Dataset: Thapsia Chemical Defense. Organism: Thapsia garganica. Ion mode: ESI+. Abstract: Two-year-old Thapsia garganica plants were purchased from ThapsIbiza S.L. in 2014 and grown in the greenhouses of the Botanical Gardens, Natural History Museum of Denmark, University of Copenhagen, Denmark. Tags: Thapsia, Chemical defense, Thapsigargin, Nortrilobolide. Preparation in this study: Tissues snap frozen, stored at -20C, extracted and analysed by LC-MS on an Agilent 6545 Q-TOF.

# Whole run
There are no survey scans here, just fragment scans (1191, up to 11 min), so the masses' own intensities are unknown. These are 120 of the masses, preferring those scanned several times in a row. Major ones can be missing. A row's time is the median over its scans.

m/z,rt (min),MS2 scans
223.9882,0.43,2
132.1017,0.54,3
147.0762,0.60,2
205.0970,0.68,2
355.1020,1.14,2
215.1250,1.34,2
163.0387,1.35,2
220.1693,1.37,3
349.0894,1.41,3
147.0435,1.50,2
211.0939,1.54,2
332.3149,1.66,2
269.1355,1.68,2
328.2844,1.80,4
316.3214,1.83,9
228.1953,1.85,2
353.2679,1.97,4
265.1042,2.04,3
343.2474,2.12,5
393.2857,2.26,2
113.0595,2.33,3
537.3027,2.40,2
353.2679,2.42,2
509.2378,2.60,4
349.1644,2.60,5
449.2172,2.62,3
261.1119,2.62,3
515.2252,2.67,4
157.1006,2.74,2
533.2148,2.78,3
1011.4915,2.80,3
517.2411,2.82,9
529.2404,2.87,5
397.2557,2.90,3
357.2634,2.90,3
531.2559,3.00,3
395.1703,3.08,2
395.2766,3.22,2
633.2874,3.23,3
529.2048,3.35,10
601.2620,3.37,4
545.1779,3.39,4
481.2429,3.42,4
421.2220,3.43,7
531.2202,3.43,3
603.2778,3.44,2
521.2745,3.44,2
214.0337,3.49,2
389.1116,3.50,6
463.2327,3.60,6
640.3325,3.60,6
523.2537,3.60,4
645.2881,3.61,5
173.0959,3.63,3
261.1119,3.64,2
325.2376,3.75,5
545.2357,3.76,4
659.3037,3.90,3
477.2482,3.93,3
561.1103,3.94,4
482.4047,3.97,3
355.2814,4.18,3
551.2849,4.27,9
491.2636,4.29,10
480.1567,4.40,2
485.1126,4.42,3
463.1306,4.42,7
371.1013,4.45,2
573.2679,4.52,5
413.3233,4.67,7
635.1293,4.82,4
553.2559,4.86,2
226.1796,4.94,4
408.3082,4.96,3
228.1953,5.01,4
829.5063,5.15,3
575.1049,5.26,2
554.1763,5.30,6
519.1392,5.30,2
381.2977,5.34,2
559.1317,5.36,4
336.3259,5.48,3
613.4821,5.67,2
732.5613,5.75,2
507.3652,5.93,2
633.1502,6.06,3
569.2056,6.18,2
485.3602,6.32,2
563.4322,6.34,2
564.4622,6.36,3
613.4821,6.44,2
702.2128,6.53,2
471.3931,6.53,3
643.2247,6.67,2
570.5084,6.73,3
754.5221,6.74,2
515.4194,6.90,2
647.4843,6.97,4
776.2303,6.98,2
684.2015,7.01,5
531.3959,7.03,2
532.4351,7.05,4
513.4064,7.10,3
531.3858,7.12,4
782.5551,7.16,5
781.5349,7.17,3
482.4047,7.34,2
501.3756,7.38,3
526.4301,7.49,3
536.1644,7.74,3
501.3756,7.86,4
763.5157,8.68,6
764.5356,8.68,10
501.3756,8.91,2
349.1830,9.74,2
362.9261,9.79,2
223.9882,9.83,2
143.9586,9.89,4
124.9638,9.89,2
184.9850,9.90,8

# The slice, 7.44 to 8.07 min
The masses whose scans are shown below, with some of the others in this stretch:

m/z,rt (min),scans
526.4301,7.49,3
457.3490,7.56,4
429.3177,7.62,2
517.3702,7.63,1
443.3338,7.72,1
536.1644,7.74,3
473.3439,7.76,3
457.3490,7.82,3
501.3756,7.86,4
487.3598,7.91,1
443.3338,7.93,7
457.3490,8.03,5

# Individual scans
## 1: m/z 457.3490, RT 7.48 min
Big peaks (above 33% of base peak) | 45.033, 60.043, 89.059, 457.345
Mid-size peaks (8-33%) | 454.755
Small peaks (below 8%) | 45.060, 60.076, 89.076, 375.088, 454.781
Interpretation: Ion formula probably C24H50NaO6+. A better scan would help confirm this.
Structure candidates for C24H50O6 [M+Na]+, most likely first:
  0.22 CCCCCCCCCCCCCCOCCOCCOCCOCCOCCO
  0.78 not listed
Assigned peaks:
  m/z 457.345 precursor
  m/z 45.033 C2H5O+

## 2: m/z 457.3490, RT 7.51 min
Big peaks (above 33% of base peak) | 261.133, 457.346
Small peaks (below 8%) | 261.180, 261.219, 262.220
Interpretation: Composition C24H50NaO6+; not identified further. A better scan would help confirm this.

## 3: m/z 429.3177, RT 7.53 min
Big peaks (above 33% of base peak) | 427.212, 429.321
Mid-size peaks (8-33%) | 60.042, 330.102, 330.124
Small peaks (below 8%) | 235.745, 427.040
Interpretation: Ion formula probably C22H46NaO6+. A better scan would help confirm this. Much of the strong signal is not assigned to this ion.

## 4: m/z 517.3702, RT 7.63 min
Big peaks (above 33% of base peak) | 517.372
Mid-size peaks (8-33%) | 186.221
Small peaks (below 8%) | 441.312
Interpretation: Ion formula probably C26H54NaO8+. A better scan would help confirm this.

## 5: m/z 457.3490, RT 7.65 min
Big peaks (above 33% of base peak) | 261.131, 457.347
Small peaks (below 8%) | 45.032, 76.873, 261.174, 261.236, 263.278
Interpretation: Ion formula probably C24H50NaO6+.
Structure candidates for C24H50O6 [M+Na]+, most likely first:
  0.34 CCCCCCCCCCCCCCOCCOCCOCCOCCOCCO
  0.66 not listed
Assigned peaks:
  m/z 457.347 precursor
  m/z 261.131 C10H22NaO6+

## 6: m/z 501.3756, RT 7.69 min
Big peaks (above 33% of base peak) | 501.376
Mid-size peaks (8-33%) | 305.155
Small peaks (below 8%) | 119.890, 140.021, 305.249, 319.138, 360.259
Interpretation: Tentatively 3,6,9,12,15,18-Hexaoxadotriacontan-1-ol, CCCCCCCCCCCCCCOCCOCCOCCOCCOCCOCCO or a related isomer (C26H54O7, [M+Na]+).
Assigned peaks:
  m/z 501.376 precursor
  m/z 305.155 C12H26NaO7+

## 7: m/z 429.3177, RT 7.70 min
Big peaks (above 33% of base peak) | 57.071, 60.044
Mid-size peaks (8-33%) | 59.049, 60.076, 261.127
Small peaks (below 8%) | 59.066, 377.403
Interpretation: Ion formula probably C22H46NaO6+. A better scan would help confirm this.

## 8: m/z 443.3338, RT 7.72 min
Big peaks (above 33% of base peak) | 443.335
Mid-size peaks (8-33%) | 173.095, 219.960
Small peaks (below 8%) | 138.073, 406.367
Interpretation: Ion formula probably C23H48NaO6+. A better scan would help confirm this.

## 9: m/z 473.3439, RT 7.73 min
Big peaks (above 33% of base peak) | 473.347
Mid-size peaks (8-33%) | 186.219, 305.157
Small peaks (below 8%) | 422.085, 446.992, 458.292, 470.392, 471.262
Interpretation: Tentatively Hexaethylene glycol monododecyl ether, CCCCCCCCCCCCOCCOCCOCCOCCOCCOCCO or a related isomer (C24H50O7, [M+Na]+).
Assigned peaks:
  m/z 473.347 precursor
  m/z 305.157 C12H26NaO7+

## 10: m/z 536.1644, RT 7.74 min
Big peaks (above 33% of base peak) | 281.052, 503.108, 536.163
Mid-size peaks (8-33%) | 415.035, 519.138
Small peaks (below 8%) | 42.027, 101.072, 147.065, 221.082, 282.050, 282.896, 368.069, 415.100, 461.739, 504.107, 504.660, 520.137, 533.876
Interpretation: Likely siloxane background ion.

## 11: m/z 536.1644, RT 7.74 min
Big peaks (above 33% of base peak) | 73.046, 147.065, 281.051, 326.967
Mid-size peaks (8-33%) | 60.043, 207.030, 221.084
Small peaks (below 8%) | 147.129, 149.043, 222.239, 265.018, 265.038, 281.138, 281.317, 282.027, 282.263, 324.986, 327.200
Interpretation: Likely siloxane background ion.

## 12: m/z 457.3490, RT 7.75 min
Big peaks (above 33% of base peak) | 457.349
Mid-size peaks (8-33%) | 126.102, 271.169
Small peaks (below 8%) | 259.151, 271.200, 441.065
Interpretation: Ion formula probably C24H50NaO6+. A better scan would help confirm this.

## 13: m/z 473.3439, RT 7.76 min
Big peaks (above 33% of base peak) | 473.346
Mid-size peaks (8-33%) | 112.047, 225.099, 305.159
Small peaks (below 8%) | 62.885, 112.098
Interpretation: Ion formula probably C24H50NaO7+. A better scan would help confirm this.

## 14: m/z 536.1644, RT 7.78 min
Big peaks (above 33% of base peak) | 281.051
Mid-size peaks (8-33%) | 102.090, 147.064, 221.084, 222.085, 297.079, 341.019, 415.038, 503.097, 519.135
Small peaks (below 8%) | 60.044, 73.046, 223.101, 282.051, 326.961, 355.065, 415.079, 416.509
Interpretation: Likely siloxane background ion.

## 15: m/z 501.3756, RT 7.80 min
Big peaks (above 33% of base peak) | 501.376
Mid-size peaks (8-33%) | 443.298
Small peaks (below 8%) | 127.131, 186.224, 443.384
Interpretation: Tentatively 3,6,9,12,15,18-Hexaoxadotriacontan-1-ol, CCCCCCCCCCCCCCOCCOCCOCCOCCOCCOCCO or a related isomer (C26H54O7, [M+Na]+). A better scan would help confirm this.
Assigned peaks:
  m/z 501.376 precursor
  m/z 443.298 C22H44NaO7+ (loss of C4H10)

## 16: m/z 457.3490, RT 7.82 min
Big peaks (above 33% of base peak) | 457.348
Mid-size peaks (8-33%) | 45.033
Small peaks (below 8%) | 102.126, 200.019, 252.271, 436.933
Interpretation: Ion formula probably C24H50NaO6+. A better scan would help confirm this.

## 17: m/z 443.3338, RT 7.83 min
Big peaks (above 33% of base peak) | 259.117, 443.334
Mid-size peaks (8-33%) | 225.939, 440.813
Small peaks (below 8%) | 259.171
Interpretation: Ion formula probably C23H48NaO6+. A better scan would help confirm this.

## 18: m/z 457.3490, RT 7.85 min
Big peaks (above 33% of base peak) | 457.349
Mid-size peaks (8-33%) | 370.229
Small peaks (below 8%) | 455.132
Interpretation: Ion formula probably C24H50NaO6+. A better scan would help confirm this.

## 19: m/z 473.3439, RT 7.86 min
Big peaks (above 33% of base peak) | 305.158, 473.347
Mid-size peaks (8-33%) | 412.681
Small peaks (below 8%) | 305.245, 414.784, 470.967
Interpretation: [M+Na]+ of C24H50O7; probably Hexaethylene glycol monododecyl ether, CCCCCCCCCCCCOCCOCCOCCOCCOCCOCCO or a near isomer. Likely class: Organooxygen compounds.
Assigned peaks:
  m/z 473.347 precursor
  m/z 305.158 C12H26NaO7+

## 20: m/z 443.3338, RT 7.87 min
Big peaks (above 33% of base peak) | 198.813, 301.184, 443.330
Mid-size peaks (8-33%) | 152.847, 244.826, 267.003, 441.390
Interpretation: Ion formula probably C23H48NaO6+. A better scan would help confirm this.

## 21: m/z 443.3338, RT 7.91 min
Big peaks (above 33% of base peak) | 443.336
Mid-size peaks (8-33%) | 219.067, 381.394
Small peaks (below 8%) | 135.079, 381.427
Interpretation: Ion formula probably C23H48NaO6+. A better scan would help confirm this.

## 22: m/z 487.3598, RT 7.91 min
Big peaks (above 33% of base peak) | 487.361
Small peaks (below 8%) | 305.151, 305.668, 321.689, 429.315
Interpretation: Ion formula probably C25H52NaO7+. A better scan would help confirm this.

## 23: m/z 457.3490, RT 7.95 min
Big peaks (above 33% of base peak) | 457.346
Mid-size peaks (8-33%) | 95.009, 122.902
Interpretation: Ion formula probably C24H50NaO6+. A better scan would help confirm this.
Structure candidates for C24H50O6 [M+Na]+, most likely first:
  0.26 CCCCCCCCCCCCCCOCCOCCOCCOCCOCCO
  0.74 not listed

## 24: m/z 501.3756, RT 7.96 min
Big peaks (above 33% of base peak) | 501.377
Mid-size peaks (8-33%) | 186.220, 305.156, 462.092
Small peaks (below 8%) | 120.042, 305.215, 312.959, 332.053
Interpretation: Tentatively 3,6,9,12,15,18-Hexaoxadotriacontan-1-ol, CCCCCCCCCCCCCCOCCOCCOCCOCCOCCOCCO or a related isomer (C26H54O7, [M+Na]+).

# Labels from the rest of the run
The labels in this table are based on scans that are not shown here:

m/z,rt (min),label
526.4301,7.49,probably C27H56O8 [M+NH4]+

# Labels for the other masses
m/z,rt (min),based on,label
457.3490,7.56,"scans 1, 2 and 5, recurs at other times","tentatively C24H50NaO6+ (perhaps background, or a peak's tail)"
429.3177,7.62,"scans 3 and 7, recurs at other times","tentatively C22H46NaO6+ (the spectrum may be mixed) (perhaps background, or a peak's tail)"
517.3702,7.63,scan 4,tentatively C26H54NaO8+
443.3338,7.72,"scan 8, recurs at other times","tentatively C23H48NaO6+ (perhaps background, or a peak's tail)"
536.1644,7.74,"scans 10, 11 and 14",probably a siloxane background ion
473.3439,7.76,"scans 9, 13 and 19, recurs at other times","likely Hexaethylene glycol monododecyl ether or an isomer, C24H50O7 [M+Na]+, usually a lab contaminant (perhaps background, or a peak's tail)"
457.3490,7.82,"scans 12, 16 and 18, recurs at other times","tentatively C24H50NaO6+ (perhaps background, or a peak's tail)"
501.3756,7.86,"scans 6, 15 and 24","tentatively 3,6,9,12,15,18-Hexaoxadotriacontan-1-ol or an isomer, C26H54O7 [M+Na]+, usually a lab contaminant"
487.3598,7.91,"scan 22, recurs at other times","tentatively C25H52NaO7+ (perhaps background, or a peak's tail)"
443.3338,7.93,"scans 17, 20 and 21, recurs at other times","tentatively C23H48NaO6+ (perhaps background, or a peak's tail)"
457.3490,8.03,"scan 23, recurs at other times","tentatively C24H50NaO6+ (perhaps background, or a peak's tail)"